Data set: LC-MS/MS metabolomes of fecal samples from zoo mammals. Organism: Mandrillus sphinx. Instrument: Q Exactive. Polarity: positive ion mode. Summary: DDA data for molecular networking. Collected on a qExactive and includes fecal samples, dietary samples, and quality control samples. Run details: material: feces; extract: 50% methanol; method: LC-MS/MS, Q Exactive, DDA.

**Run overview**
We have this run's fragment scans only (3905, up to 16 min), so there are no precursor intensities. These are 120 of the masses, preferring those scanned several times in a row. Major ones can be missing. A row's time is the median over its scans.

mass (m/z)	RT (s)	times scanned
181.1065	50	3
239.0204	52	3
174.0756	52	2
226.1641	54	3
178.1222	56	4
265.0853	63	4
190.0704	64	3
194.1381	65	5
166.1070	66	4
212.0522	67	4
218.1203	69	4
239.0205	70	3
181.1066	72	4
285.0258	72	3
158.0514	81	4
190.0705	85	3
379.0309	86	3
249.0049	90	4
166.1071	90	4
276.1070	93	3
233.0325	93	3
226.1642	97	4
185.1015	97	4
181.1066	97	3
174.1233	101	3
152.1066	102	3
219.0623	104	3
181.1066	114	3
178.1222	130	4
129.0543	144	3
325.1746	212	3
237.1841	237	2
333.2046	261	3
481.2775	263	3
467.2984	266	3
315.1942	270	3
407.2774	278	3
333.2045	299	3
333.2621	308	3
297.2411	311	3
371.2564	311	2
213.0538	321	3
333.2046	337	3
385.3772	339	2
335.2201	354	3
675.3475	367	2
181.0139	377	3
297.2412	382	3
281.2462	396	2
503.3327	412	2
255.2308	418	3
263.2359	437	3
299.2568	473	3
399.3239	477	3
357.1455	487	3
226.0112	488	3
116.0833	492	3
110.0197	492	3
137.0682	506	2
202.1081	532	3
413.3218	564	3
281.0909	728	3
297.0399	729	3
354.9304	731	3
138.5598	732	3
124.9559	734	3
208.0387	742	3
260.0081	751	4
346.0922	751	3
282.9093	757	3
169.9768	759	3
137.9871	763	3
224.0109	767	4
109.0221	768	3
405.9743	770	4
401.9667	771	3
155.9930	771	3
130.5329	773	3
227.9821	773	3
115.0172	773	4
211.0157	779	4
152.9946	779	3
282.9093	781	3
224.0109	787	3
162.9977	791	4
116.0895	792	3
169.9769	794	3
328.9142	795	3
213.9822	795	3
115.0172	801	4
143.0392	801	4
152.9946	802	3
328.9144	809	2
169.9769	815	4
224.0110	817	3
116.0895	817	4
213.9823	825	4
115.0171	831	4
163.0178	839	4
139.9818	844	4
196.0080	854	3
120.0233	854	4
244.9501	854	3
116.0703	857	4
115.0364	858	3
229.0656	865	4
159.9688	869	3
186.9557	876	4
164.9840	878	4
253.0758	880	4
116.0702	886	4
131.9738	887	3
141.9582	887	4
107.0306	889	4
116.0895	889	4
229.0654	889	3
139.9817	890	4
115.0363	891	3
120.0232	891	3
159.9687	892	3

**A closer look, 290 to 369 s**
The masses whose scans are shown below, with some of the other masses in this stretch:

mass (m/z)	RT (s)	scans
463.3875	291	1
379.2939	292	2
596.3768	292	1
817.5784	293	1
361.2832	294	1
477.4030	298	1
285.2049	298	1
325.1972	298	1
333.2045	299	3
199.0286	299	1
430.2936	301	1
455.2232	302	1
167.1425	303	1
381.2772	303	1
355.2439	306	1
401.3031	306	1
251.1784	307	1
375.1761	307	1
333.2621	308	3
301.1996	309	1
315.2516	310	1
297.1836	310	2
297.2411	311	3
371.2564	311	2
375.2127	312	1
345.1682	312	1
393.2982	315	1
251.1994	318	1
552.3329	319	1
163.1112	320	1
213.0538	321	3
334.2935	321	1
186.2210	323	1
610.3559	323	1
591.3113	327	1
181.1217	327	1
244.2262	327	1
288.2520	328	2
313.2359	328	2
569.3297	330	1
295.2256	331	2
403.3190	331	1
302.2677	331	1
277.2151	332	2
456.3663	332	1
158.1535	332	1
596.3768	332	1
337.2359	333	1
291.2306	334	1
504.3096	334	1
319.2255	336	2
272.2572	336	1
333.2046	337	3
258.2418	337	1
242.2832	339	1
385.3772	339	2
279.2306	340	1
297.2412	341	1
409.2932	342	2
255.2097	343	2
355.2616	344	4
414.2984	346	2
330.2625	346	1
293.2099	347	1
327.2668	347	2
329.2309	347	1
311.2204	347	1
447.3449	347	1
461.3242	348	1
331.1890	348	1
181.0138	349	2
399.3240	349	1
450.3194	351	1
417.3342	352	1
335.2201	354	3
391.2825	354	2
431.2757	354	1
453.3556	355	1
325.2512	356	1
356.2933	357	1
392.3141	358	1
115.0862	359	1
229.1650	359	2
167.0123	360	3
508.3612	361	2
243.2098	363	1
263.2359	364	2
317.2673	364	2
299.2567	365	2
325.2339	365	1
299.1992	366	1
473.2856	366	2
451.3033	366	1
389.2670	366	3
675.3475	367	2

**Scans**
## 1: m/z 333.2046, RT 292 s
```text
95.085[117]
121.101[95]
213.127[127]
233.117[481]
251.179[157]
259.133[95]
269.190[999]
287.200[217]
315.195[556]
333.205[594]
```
Likely formula C20H28O4 ([M+H]+, ion C20H29O4+). This scan alone may not settle the call. Estimated probability 0.77.
Peak assignments:
  95.085 C7H11+
  121.101 C9H13+
  213.127 C15H17O+
  233.117 C14H17O3+
  251.179 C19H23+
  259.133 C16H19O3+ (C4H10O lost)
  269.190 C19H25O+ (CH2O2 + H2O lost)
  287.200 C19H27O2+ (CH2O2 lost)
  315.195 C20H27O3+ (H2O lost)
  333.205 C20H29O4+ (precursor)
Chance of each structure for C20H28O4 [M+H]+:
  0.29 CC(C)(O)c1ccc2c(c1)C(O)CC1C(C)(C(=O)O)CCCC21C
  0.25 C=CC1(C)CCC2=C(C(=O)CC3C(C)(C(=O)O)CCCC23C)C1O
  0.46 other

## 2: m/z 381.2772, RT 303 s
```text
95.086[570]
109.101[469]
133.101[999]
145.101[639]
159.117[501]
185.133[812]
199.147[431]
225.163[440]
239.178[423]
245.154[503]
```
Low-mass fragments fit 159.117 C12H15+, 145.101 C11H13+, 133.101 C10H13+, 109.101 C8H13+, 95.086 C7H11+.

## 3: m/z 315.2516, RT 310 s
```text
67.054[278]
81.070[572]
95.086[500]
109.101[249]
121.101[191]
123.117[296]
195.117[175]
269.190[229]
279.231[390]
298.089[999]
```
Likely formula C18H34O4 ([M+H]+, ion C18H35O4+). Estimated probability 0.89. Class: Fatty Acyls.
Peak assignments:
  67.054 C5H7+
  81.070 C6H9+
  95.086 C7H11+
  109.101 C8H13+
  121.101 C9H13+
  123.117 C9H15+
  279.231 C18H31O2+ (2 H2O lost)

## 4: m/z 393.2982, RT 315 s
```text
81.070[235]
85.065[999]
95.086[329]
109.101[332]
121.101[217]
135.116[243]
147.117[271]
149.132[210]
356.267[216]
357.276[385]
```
Likely formula C24H40O4 ([M+H]+, ion C24H41O4+). Estimated probability 0.84. Class: Steroids and steroid derivatives.
Peak assignments:
  81.070 C6H9+
  85.065 C5H9O+
  95.086 C7H11+
  109.101 C8H13+
  121.101 C9H13+
  135.116 C10H15+
  147.117 C11H15+
  149.132 C11H17+
Chance of each structure for C24H40O4 [M+H]+:
  0.20 Hyodeoxycholic acid, CC(CCC(=O)O)C1CCC2C3CC(O)C4CC(O)CCC4(C)C3CCC12C
  0.06 Deoxycholic acid, CC(CCC(=O)O)C1CCC2C3CCC4CC(O)CCC4(C)C3CC(O)C12C
  0.05 ChenoDeoxyCholic acid, CC(CCC(=O)O)C1CCC2C3C(O)CC4CC(O)CCC4(C)C3CCC12C
  0.05 CC(CCC(=O)O)C1CCC2C3CCC4CC(O)CCC4(C)C3C(O)CC12C
  0.05 CC(CCC(=O)O)C1CCC2C3CCC4CC(O)CCC4(CO)C3CCC12C
  0.59 other

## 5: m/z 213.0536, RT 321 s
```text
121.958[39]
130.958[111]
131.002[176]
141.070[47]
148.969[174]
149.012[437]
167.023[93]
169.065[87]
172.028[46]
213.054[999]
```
The ion is C13H9O3+.

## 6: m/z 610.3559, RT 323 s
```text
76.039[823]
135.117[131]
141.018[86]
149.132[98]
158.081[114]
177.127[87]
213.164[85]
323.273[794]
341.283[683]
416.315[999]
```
Tentatively CC(CCC(=O)NCC(=O)O)C1CCC2C3CCC4CC(OC5OC(C(=O)O)C(O)C(O)C5O)CCC4(C)C3CCC12C or a related isomer (C32H51NO10, [M+H]+). Estimated probability 0.51. Class: Steroids and steroid derivatives.
Peak assignments:
  76.039 C2H6NO2+
  135.117 C10H15+
  141.018 C6H5O4+
  149.132 C11H17+
  158.081 C7H12NO3+
  177.127 C12H17O+
  213.164 C16H21+
  323.273 C24H35+
  341.283 C24H37O+
  416.315 C26H42NO3+
Chance of each structure for C32H51NO10 [M+H]+:
  0.33 CC(CCC(=O)NCC(=O)O)C1CCC2C3CCC4CC(OC5OC(C(=O)O)C(O)C(O)C5O)CCC4(C)C3CCC12C
  0.04 CC(CCC(=O)NCC(=O)O)C1CCC2C3CCC4CC(OC(=O)C(O)C(O)C(O)C(O)C=O)CCC4(C)C3CCC12C (in silico)
  0.63 other

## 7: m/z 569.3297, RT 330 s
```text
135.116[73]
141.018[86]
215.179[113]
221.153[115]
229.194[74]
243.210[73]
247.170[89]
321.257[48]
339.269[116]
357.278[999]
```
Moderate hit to 23-carboxy-7-hydroxy-24-norcholan-3-yl b-D-glucopyranosiduronic acid, CC(CCC(=O)O)C1CCC2C3C(O)CC4CC(OC5OC(C(=O)O)C(O)C(O)C5O)CCC4(C)C3CCC12C; C30H48O10 as [M+H]+. The formula is firmer than the structure. Alternative with the same formula: CC(CCC(=O)O)C1CCC2C3CCC4CC(OC5OC(C(=O)O)C(O)C(O)C5O)CCC4(C)C3CC(O)C12C.
Peak assignments:
  135.116 C10H15+
  141.018 C6H5O4+
  215.179 C16H23+
  221.153 C14H21O2+
  229.194 C17H25+
  243.210 C18H27+
  247.170 C16H23O2+
  339.269 C24H35O+
  357.278 C24H37O2+

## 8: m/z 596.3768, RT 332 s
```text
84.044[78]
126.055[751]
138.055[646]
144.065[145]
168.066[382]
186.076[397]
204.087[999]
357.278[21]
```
Tentatively CC(=O)NC1C(OC2CC3C4CCC(C(C)CCC(=O)O)C4(C)CCC3C3(C)CCC(O)CC23)OC(CO)C(O)C1O or a related isomer (C32H53NO9, [M+H]+). Estimated probability 0.52. Class: Steroids and steroid derivatives.
Peak assignments:
  84.044 C4H6NO+
  126.055 C6H8NO2+
  138.055 C7H8NO2+
  144.065 C6H10NO3+
  168.066 C8H10NO3+
  186.076 C8H12NO4+
  204.087 C8H14NO5+
Chance of each structure for C32H53NO9 [M+H]+:
  0.06 CC(=O)NC1C(OC2CC3C4CCC(C(C)CCC(=O)O)C4(C)CCC3C3(C)CCC(O)CC23)OC(CO)C(O)C1O
  0.06 CC(=O)NC1C(OC2CCC3(C)C(C2)CC(O)C2C3CCC3(C)C(C(C)CCC(=O)O)CCC23)OC(CO)C(O)C1O
  0.05 CC(=O)NC1C(OC2CC3CC(O)CCC3(C)C3CCC4(C)C(C(C)CCC(=O)O)CCC4C23)OC(CO)C(O)C1O
  0.05 CC(=O)NC1C(OC2CCC3(C)C(CCC4C3CC(O)C3(C)C(C(C)CCC(=O)O)CCC43)C2)OC(CO)C(O)C1O
  0.04 CC(=O)NC1C(OC2CCC3(C)C(C2)C(O)CC2C4CCC(C(C)CCC(=O)O)C4(C)CCC23)OC(CO)C(O)C1O
  0.74 other

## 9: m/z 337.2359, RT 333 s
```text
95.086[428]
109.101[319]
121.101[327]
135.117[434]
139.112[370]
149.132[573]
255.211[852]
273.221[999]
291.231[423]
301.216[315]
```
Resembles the [M+H]+ spectrum of 1-Naphthalenepentanoic acid, decahydro-5-(methoxycarbonyl)-beta,5,8a-trimethyl-2-methylene- (C=C1CCC2C(C)(C(=O)OC)CCCC2(C)C1CCC(C)CC(=O)O, m/z 351.2530); the precursor differs by -CH2. Likely C20H32O4, observed as [M+H]+. The scaffold is a hypothesis.
Peak assignments:
  95.086 C7H11+
  109.101 C8H13+
  121.101 C9H13+
  135.117 C10H15+
  139.112 C9H15O+
  149.132 C11H17+
  255.211 C19H27+
  273.221 C19H29O+ (CH2O2 + H2O lost)
  291.231 C19H31O2+ (CH2O2 lost)
  301.216 C20H29O2+ (2 H2O lost)

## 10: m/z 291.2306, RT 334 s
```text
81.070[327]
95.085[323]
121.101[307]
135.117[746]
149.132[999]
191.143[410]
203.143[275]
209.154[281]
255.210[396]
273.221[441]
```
The ion is C19H31O2+. Estimated probability 1.00.
Peak assignments:
  81.070 C6H9+
  95.085 C7H11+
  121.101 C9H13+
  135.117 C10H15+
  149.132 C11H17+
  191.143 C13H19O+
  203.143 C14H19O+ (C5H12O lost)
  209.154 C13H21O2+ (C6H10 lost)
  255.210 C19H27+ (2 H2O lost)
  273.221 C19H29O+ (H2O lost)

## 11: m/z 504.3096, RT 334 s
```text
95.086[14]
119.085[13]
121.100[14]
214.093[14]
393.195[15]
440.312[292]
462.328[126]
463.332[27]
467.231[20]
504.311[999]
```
Tentative composition C27H47NNaO4S+. Estimated probability 0.76.
Peak assignments:
  95.086 C7H11+
  119.085 C9H11+
  440.312 C26H43NNaO3+ (CH4OS lost)
  504.311 C27H47NNaO4S+ (precursor)

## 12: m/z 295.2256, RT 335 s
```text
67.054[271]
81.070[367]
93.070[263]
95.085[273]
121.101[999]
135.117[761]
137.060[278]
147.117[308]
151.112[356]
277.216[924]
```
The ion is C18H31O3+. Estimated probability 1.00.
Peak assignments:
  67.054 C5H7+
  81.070 C6H9+
  93.070 C7H9+
  95.085 C7H11+
  121.101 C9H13+
  135.117 C10H15+
  137.060 C8H9O2+
  147.117 C11H15+
  151.112 C10H15O+
  277.216 C18H29O2+ (H2O lost)

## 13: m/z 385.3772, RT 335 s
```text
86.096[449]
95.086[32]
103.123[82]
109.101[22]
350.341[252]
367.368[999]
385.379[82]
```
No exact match. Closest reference: 3-hydroxylauroyl cadaverine, CCCCCCCCCC(O)CC(=O)NCCCCCN ([M+H]+ 301.2850), shifted by +84.0939 (+C6H12). Likely C23H48N2O2, observed as [M+H]+. Probably C6H12 more (longer chain); the site is not known. The formula is firmer than the structure.
Peak assignments:
  86.096 C5H12N+
  95.086 C7H11+
  103.123 C5H15N2+
  350.341 C23H44NO+ (H2O + NH3 lost)
  367.368 C23H47N2O+ (H2O lost)
  385.379 C23H49N2O2+ (precursor)

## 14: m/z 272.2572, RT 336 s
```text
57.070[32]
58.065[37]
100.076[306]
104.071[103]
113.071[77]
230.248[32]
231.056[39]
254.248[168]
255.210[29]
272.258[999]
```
Likely formula C16H33NO2 ([M+H]+, ion C16H34NO2+). Estimated probability 0.83.
Peak assignments:
  57.070 C4H9+
  58.065 C3H8N+
  100.076 C5H10NO+
  104.071 C4H10NO2+
  230.248 C14H32NO+ (C2H2O lost)
  254.248 C16H32NO+ (H2O lost)
  272.258 C16H34NO2+ (precursor)

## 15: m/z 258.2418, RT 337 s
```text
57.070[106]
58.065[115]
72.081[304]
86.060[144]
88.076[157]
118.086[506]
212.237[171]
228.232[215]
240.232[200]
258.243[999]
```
The ion is C15H32NO2+. Estimated probability 0.98.
Peak assignments:
  57.070 C4H9+
  58.065 C3H8N+
  72.081 C4H10N+
  86.060 C4H8NO+
  88.076 C4H10NO+
  118.086 C5H12NO2+
  212.237 C14H30N+ (CH2O2 lost)
  228.232 C14H30NO+ (CH2O lost)
  240.232 C15H30NO+ (H2O lost)
  258.243 C15H32NO2+ (precursor)

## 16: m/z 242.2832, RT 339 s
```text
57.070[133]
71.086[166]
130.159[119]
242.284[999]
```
The ion is C16H36N+. Estimated probability 1.00. Class: Organonitrogen compounds.
Peak assignments:
  57.070 C4H9+
  71.086 C5H11+
  130.159 C8H20N+
  242.284 C16H36N+ (precursor)

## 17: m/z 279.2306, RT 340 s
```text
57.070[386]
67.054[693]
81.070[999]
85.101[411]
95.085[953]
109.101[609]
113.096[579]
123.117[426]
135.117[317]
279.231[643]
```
The ion is C18H31O2+. Estimated probability 1.00. Class: Fatty Acyls.
Peak assignments:
  57.070 C4H9+
  67.054 C5H7+
  81.070 C6H9+
  85.101 C6H13+
  95.085 C7H11+
  109.101 C8H13+
  113.096 C7H13O+
  123.117 C9H15+
  135.117 C10H15+
  279.231 C18H31O2+ (precursor)

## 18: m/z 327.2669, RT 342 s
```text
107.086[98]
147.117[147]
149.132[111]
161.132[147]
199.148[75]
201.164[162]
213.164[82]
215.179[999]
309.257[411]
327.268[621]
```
The ion is C23H35O+. Estimated probability 1.00. Class: Steroids and steroid derivatives.
Peak assignments:
  107.086 C8H11+
  147.117 C11H15+
  149.132 C11H17+
  161.132 C12H17+
  199.148 C15H19+
  201.164 C15H21+
  213.164 C16H21+
  215.179 C16H23+
  309.257 C23H33+ (H2O lost)
  327.268 C23H35O+ (precursor)

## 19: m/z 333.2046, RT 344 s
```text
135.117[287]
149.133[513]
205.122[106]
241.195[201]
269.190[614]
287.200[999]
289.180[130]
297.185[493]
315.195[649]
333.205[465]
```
Likely formula C20H28O4 ([M+H]+, ion C20H29O4+). Estimated probability 0.91.
Peak assignments:
  135.117 C10H15+
  149.133 C11H17+
  205.122 C13H17O2+
  241.195 C18H25+ (C2H4O4 lost)
  269.190 C19H25O+ (CH2O2 + H2O lost)
  287.200 C19H27O2+ (CH2O2 lost)
  289.180 C18H25O3+ (C2H4O lost)
  297.185 C20H25O2+ (2 H2O lost)
  315.195 C20H27O3+ (H2O lost)
  333.205 C20H29O4+ (precursor)
Chance of each structure for C20H28O4 [M+H]+:
  0.21 pinusolidic acid, C=C1CCC2C(C)(C(=O)O)CCCC2(C)C1CCC1=CCOC1=O
  0.07 CC1CCC2C3(C)CCCC2(OC3=O)C1(C)CCC1=CC(=O)OC1
  0.72 other

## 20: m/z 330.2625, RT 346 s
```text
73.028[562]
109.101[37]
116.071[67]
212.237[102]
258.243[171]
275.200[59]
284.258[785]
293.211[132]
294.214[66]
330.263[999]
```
Likely formula C18H35NO4 ([M+H]+, ion C18H36NO4+). Estimated probability 0.73.
Peak assignments:
  73.028 C3H5O2+
  109.101 C8H13+
  116.071 C5H10NO2+
  212.237 C14H30N+
  258.243 C15H32NO2+ (C3H4O2 lost)
  284.258 C17H34NO2+ (CH2O2 lost)
  330.263 C18H36NO4+ (precursor)

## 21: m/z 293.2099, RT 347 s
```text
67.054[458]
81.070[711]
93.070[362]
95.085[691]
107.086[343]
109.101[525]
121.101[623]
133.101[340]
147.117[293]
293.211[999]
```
The ion is C18H29O3+. Estimated probability 1.00. Class: Fatty Acyls.
Peak assignments:
  67.054 C5H7+
  81.070 C6H9+
  93.070 C7H9+
  95.085 C7H11+
  107.086 C8H11+
  109.101 C8H13+
  121.101 C9H13+
  133.101 C10H13+
  147.117 C11H15+
  293.211 C18H29O3+ (precursor)

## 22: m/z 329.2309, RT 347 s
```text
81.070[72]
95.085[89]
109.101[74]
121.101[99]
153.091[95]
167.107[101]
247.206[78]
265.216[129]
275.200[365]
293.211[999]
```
The ion is C18H33O5+. Estimated probability 1.00. Class: Fatty Acyls.
Peak assignments:
  81.070 C6H9+
  95.085 C7H11+
  109.101 C8H13+
  121.101 C9H13+
  153.091 C9H13O2+
  167.107 C10H15O2+
  247.206 C17H27O+
  265.216 C17H29O2+ (CH2O2 + H2O lost)
  275.200 C18H27O2+ (3 H2O lost)
  293.211 C18H29O3+ (2 H2O lost)

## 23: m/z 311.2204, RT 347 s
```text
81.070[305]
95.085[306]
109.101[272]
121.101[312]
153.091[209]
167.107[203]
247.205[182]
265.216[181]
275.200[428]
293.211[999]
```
The ion is C18H31O4+. Estimated probability 1.00.
Peak assignments:
  81.070 C6H9+
  95.085 C7H11+
  109.101 C8H13+
  121.101 C9H13+
  153.091 C9H13O2+
  167.107 C10H15O2+
  247.205 C17H27O+ (CH2O2 + H2O lost)
  265.216 C17H29O2+ (CH2O2 lost)
  275.200 C18H27O2+ (2 H2O lost)
  293.211 C18H29O3+ (H2O lost)

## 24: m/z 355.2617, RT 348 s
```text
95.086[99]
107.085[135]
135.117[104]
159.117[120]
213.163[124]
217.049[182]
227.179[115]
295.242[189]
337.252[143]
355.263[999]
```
The ion is C24H35O2+. Possibly formed in the source. Estimated probability 1.00.
Peak assignments:
  95.086 C7H11+
  107.085 C8H11+
  135.117 C10H15+
  159.117 C12H15+
  213.163 C16H21+
  227.179 C17H23+
  295.242 C22H31+ (C2H4O2 lost)
  337.252 C24H33O+ (H2O lost)
  355.263 C24H35O2+ (precursor)

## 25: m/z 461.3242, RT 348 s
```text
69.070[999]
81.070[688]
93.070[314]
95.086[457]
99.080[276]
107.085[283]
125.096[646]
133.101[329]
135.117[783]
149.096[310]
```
The ion is C28H45O5+. Estimated probability 0.98.
Peak assignments:
  69.070 C5H9+
  81.070 C6H9+
  93.070 C7H9+
  95.086 C7H11+
  99.080 C6H11O+
  107.085 C8H11+
  125.096 C8H13O+
  133.101 C10H13+
  135.117 C10H15+
  149.096 C10H13O+
Chance of each structure for C28H44O5 [M+H]+:
  0.06 Epihippuristanol 11-One, CC1CC2(OC3CC4C5CCC6CC(O)CCC6(C)C5C(=O)CC4(C)C3C2(C)O)OC1(C)C
  0.05 CC1CCC2(OC1)OC1CC3C4CC(O)C5(C)CC(O)CCC5(C)C4CC(=O)C3(C)C1C2C
  0.89 other

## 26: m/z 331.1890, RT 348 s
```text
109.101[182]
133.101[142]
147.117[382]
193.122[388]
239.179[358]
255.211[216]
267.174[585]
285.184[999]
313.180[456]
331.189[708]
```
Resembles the [M+H]+ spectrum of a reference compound (C=CC1(C)CC(O)C2(CCC3C(C)(C(=O)O)CCCC3(C)C2=O)C1, m/z 335.2217); the precursor differs by -H4. That gives C20H26O4 ([M+H]+). The formula is firmer than the structure.
Peak assignments:
  109.101 C8H13+
  133.101 C10H13+
  147.117 C11H15+
  193.122 C12H17O2+
  239.179 C18H23+ (C2H4O4 lost)
  267.174 C19H23O+ (CH2O2 + H2O lost)
  285.184 C19H25O2+ (CH2O2 lost)
  313.180 C20H25O3+ (H2O lost)
  331.189 C20H27O4+ (precursor)

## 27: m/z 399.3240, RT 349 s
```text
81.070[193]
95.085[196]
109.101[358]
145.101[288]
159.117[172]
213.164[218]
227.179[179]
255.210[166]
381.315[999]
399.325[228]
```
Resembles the [M+H-2H2O]+ spectrum of Lithocholic acid (CC(CCC(=O)O)C1CCC2C3CCC4CC(O)CCC4(C)C3CCC12C, m/z 341.2839); the precursor differs by +C3H6O. Ion formula C27H43O2+. The scaffold is a hypothesis.
Peak assignments:
  81.070 C6H9+
  95.085 C7H11+
  109.101 C8H13+
  145.101 C11H13+
  159.117 C12H15+
  213.164 C16H21+
  227.179 C17H23+
  255.210 C19H27+
  381.315 C27H41O+ (H2O lost)
  399.325 C27H43O2+ (precursor)

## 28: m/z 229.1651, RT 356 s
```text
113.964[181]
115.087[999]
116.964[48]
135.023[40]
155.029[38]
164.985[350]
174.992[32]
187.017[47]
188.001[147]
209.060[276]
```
The ion is C10H21N4O2+. This scan alone may not settle the call. Estimated probability 0.97.
Peak assignments:
  115.087 C5H11N2O+

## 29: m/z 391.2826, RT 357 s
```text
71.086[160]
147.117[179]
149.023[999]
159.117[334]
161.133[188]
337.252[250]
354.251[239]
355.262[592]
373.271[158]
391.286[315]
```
[M+H]+ of C24H38O4; probably 12-Ketolithocholic acid, CC(CCC(=O)O)C1CCC2C3CCC4CC(O)CCC4(C)C3CC(=O)C12C or a near isomer. Estimated probability 0.73. Class: Steroids and steroid derivatives.
Peak assignments:
  71.086 C5H11+
  147.117 C11H15+
  149.023 C8H5O3+
  159.117 C12H15+
  161.133 C12H17+
  337.252 C24H33O+ (3 H2O lost)
  355.262 C24H35O2+ (2 H2O lost)
  391.286 C24H39O4+ (precursor)
Chance of each structure for C24H38O4 [M+H]+:
  0.28 12-Ketolithocholic acid, CC(CCC(=O)O)C1CCC2C3CCC4CC(O)CCC4(C)C3CC(=O)C12C
  0.12 3beta-Hydroxy-11-oxo-5beta-cholan-24-oic Acid, CC(CCC(=O)O)C1CCC2C3CCC4CC(O)CCC4(C)C3C(=O)CC12C
  0.06 3alpha,7beta-Dihydroxy-5beta-chol-22-en-24-oic Acid, CC(C=CC(=O)O)C1CCC2C3C(O)CC4CC(O)CCC4(C)C3CCC12C
  0.05 7beta-Hydroxy-12-oxo-5beta-cholan-24-oic Acid, CC(CCC(=O)O)C1CCC2C3C(O)CC4CCCCC4(C)C3CC(=O)C12C
  0.49 other

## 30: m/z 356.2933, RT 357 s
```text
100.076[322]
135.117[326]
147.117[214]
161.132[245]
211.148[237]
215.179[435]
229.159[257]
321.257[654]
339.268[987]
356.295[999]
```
The ion is C24H38NO+. Estimated probability 0.99. Class: Steroids and steroid derivatives.
Peak assignments:
  100.076 C5H10NO+
  135.117 C10H15+
  147.117 C11H15+
  161.132 C12H17+
  211.148 C16H19+
  215.179 C16H23+
  229.159 C16H21O+
  321.257 C24H33+ (H2O + NH3 lost)
  339.268 C24H35O+ (NH3 lost)
  356.295 C24H38NO+ (precursor)

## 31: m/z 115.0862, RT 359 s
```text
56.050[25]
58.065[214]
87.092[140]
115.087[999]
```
[M+H]+ of C5H10N2O; best candidate, uncertain: 1,3-Dimethyl-2-imidazolidinone, CN1CCN(C)C1=O. Estimated probability 0.68.
Peak assignments:
  56.050 C3H6N+ (C2H5NO lost)
  58.065 C3H8N+ (C2H3NO lost)
  87.092 C4H11N2+ (CO lost)
  115.087 C5H11N2O+ (precursor)
Chance of each structure for C5H10N2O [M+H]+:
  0.68 1,3-Dimethyl-2-imidazolidinone, CN1CCN(C)C1=O
  0.07 1-methylpiperazin-2-one, CN1CCNCC1=O
  0.25 other

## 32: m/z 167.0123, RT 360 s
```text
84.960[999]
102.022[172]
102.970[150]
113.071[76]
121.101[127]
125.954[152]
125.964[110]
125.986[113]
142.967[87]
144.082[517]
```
Likely calcium adduct ion: CaC5H7N2O2+. Estimated probability 0.60.

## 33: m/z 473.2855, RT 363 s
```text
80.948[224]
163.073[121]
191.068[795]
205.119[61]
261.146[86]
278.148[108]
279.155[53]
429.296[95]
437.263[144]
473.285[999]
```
The ion is C26H42NaO6+. Another ion of the same compound would help confirm this. Estimated probability 0.93.
Peak assignments:
  163.073 C8H12NaO2+
  191.068 C9H12NaO3+
  205.119 C11H18NaO2+
  261.146 C14H22NaO3+
  429.296 C25H42NaO4+ (CO2 lost)
  473.285 C26H42NaO6+ (precursor)

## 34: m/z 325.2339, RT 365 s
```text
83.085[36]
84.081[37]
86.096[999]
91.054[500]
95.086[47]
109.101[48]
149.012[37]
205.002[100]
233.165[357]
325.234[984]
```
Low-mass fragments fit 91.054 C7H7+, 86.096 C5H12N+.

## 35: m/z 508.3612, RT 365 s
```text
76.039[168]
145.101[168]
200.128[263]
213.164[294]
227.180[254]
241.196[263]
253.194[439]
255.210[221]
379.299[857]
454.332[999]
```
Likely formula C29H49NO6 ([M+H]+, ion C29H50NO6+). Estimated probability 0.95. Class: Steroids and steroid derivatives.
Peak assignments:
  76.039 C2H6NO2+
  145.101 C11H13+
  200.128 C10H18NO3+
  213.164 C16H21+
  227.180 C17H23+
  241.196 C18H25+
  253.194 C19H25+
  255.210 C19H27+
  379.299 C27H39O+
  454.332 C29H44NO3+ (3 H2O lost)
Chance of each structure for C29H49NO6 [M+H]+:
  0.12 CC(CCCC(C)C1CCC2C3C(O)CC4CC(O)CCC4(C)C3CC(O)C12C)C(=O)NCC(=O)O (in silico)
  0.88 other

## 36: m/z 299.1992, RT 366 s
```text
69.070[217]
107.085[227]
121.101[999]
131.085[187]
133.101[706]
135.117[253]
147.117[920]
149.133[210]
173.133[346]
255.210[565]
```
The ion is C20H27O2+. Estimated probability 0.99.
Peak assignments:
  69.070 C5H9+
  107.085 C8H11+
  121.101 C9H13+
  131.085 C10H11+
  133.101 C10H13+
  135.117 C10H15+
  147.117 C11H15+
  149.133 C11H17+
  173.133 C13H17+
  255.210 C19H27+ (CO2 lost)

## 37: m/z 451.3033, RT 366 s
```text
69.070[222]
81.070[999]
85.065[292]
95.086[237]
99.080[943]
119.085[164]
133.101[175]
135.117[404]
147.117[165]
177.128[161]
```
The ion is C26H43O6+. Estimated probability 0.95.
Peak assignments:
  69.070 C5H9+
  81.070 C6H9+
  85.065 C5H9O+
  95.086 C7H11+
  99.080 C6H11O+
  119.085 C9H11+
  133.101 C10H13+
  135.117 C10H15+
  147.117 C11H15+
  177.128 C12H17O+

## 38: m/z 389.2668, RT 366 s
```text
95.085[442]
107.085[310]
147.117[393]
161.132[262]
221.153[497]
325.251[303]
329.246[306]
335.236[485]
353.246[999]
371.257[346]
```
The ion is C24H37O4+. Estimated probability 0.99. Class: Steroids and steroid derivatives.
Peak assignments:
  95.085 C7H11+
  107.085 C8H11+
  147.117 C11H15+
  161.132 C12H17+
  221.153 C14H21O2+
  335.236 C24H31O+ (3 H2O lost)
  371.257 C24H35O3+ (H2O lost)

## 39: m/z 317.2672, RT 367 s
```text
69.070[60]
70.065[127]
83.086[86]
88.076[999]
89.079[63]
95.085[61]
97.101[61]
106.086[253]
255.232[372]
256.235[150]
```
Low-mass fragments fit 106.086 C4H12NO2+, 97.101 C7H13+, 95.085 C7H11+, 88.076 C4H10NO+, 83.086 C6H11+, 70.065 C4H8N+, 69.070 C5H9+.

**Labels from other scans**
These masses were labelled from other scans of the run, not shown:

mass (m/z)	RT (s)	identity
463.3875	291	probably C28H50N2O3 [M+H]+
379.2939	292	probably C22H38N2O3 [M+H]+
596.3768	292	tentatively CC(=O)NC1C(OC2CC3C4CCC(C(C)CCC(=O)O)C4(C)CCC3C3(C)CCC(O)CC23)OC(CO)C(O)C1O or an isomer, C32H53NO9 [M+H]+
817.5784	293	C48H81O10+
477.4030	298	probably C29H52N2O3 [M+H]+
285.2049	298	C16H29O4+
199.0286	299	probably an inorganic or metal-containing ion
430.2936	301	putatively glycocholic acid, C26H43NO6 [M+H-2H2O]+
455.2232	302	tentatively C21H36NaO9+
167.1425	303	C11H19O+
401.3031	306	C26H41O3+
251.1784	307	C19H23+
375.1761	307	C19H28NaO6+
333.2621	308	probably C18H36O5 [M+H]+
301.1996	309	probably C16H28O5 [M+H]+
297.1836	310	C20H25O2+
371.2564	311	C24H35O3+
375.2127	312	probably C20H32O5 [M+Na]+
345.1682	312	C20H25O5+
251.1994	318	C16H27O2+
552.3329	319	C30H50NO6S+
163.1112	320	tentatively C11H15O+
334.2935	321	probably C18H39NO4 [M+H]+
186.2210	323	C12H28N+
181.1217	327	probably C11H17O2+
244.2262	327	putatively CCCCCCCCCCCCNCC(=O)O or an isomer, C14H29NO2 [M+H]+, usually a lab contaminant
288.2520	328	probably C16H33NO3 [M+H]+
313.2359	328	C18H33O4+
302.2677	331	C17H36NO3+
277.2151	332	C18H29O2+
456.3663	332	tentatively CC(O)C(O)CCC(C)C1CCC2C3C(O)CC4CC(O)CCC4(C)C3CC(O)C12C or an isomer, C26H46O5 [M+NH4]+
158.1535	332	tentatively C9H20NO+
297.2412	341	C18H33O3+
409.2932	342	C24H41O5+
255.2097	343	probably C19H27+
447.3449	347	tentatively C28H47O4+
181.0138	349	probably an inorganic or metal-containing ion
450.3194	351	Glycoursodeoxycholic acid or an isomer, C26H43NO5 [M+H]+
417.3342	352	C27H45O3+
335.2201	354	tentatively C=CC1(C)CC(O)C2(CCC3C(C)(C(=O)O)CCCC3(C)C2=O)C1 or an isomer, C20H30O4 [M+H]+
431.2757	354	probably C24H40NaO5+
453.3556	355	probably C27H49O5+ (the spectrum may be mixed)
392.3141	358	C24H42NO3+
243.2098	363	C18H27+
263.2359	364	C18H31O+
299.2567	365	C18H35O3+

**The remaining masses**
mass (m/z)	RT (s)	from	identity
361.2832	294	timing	probably [M+H-H2O]+ of the molecule that gives 379.2939 (C22H38N2O3)
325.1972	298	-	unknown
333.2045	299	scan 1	probably C20H28O4 [M+H]+
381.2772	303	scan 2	unknown
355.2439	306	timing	probably [M+Na]+ of the molecule that gives 333.2621 (C18H36O5)
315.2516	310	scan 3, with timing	probably [M+H-H2O]+ of the molecule that gives 333.2621 (C18H36O5)
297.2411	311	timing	probably [M+H-2H2O]+ of the molecule that gives 333.2621 (C18H36O5)
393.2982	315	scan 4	probably C24H40O4 [M+H]+
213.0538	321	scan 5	probably C13H9O3+
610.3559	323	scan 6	tentatively CC(CCC(=O)NCC(=O)O)C1CCC2C3CCC4CC(OC5OC(C(=O)O)C(O)C(O)C5O)CCC4(C)C3CCC12C or an isomer, C32H51NO10 [M+H]+
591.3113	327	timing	probably [M+Na]+ of the molecule that gives 569.3297 (C30H48O10)
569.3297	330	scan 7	tentatively 23-carboxy-7-hydroxy-24-norcholan-3-yl b-D-glucopyranosiduronic acid or an isomer, C30H48O10 [M+H]+
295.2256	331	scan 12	C18H31O3+
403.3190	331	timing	probably [M+H-2H2O]+ of the molecule that gives 456.3663 (C26H46O5)
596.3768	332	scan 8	tentatively CC(=O)NC1C(OC2CC3C4CCC(C(C)CCC(=O)O)C4(C)CCC3C3(C)CCC(O)CC23)OC(CO)C(O)C1O or an isomer, C32H53NO9 [M+H]+
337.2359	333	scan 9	probably C20H32O4 [M+H]+
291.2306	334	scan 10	C19H31O2+
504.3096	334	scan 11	tentatively C27H47NNaO4S+
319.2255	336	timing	probably [M+H-H2O]+ of the molecule that gives 337.2359 (C20H32O4)
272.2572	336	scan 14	probably C16H33NO2 [M+H]+
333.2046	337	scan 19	probably C20H28O4 [M+H]+
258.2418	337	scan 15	C15H32NO2+
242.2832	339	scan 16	C16H36N+
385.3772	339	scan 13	probably C23H48N2O2 [M+H]+
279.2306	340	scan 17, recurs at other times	C18H31O2+ (perhaps background, or a peak's tail)
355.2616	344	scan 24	C24H35O2+
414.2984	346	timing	probably [M+H-2H2O]+ of the molecule that gives 450.3194 (Glycoursodeoxycholic acid or an isomer)
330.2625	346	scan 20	probably C18H35NO4 [M+H]+
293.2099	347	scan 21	C18H29O3+
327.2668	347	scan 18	C23H35O+
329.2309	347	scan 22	C18H33O5+
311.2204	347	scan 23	C18H31O4+
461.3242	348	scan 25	C28H45O5+
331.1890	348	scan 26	probably C20H26O4 [M+H]+
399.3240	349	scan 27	C27H43O2+
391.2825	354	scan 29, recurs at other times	likely 12-Ketolithocholic acid or an isomer, C24H38O4 [M+H]+ (perhaps background, or a peak's tail)
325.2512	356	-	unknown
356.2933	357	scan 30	C24H38NO+
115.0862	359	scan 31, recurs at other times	tentatively 1,3-Dimethyl-2-imidazolidinone, C5H10N2O [M+H]+ (perhaps background, or a peak's tail)
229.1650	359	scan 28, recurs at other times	probably C10H21N4O2+ (perhaps background, or a peak's tail)
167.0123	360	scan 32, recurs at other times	probably a calcium adduct ion (perhaps background, or a peak's tail)
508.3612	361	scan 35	probably C29H49NO6 [M+H]+
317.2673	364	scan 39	unknown
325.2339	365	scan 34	unknown
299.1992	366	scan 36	C20H27O2+
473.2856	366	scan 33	probably C26H42NaO6+
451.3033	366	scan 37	C26H43O6+
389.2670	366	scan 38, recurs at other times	C24H37O4+ (perhaps background, or a peak's tail)
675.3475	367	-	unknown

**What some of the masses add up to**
- At 292 s, 2 masses probably come from one molecule, C22H38N2O3: 379.2939 [M+H]+ and 361.2832 [M+H-H2O]+.
- At 308 s, 4 masses probably come from one molecule, C18H36O5: 333.2621 [M+H]+, 355.2439 [M+Na]+, 315.2516 [M+H-H2O]+ and 297.2411 [M+H-2H2O]+.
- At 330 s, 2 masses probably come from one molecule, tentatively 23-carboxy-7-hydroxy-24-norcholan-3-yl b-D-glucopyranosiduronic acid or an isomer (C30H48O10): 569.3297 [M+H]+ and 591.3113 [M+Na]+.
- At 332 s, 2 masses probably come from one molecule, tentatively CC(O)C(O)CCC(C)C1CCC2C3C(O)CC4CC(O)CCC4(C)C3CC(O)C12C or an isomer (C26H46O5): 456.3663 [M+NH4]+ and 403.3190 [M+H-2H2O]+.
- At 333 s, 2 masses probably come from one molecule, C20H32O4: 337.2359 [M+H]+ and 319.2255 [M+H-H2O]+.
- At 351 s, 2 masses probably come from one molecule, Glycoursodeoxycholic acid or an isomer (C26H43NO5): 450.3194 [M+H]+ and 414.2984 [M+H-2H2O]+.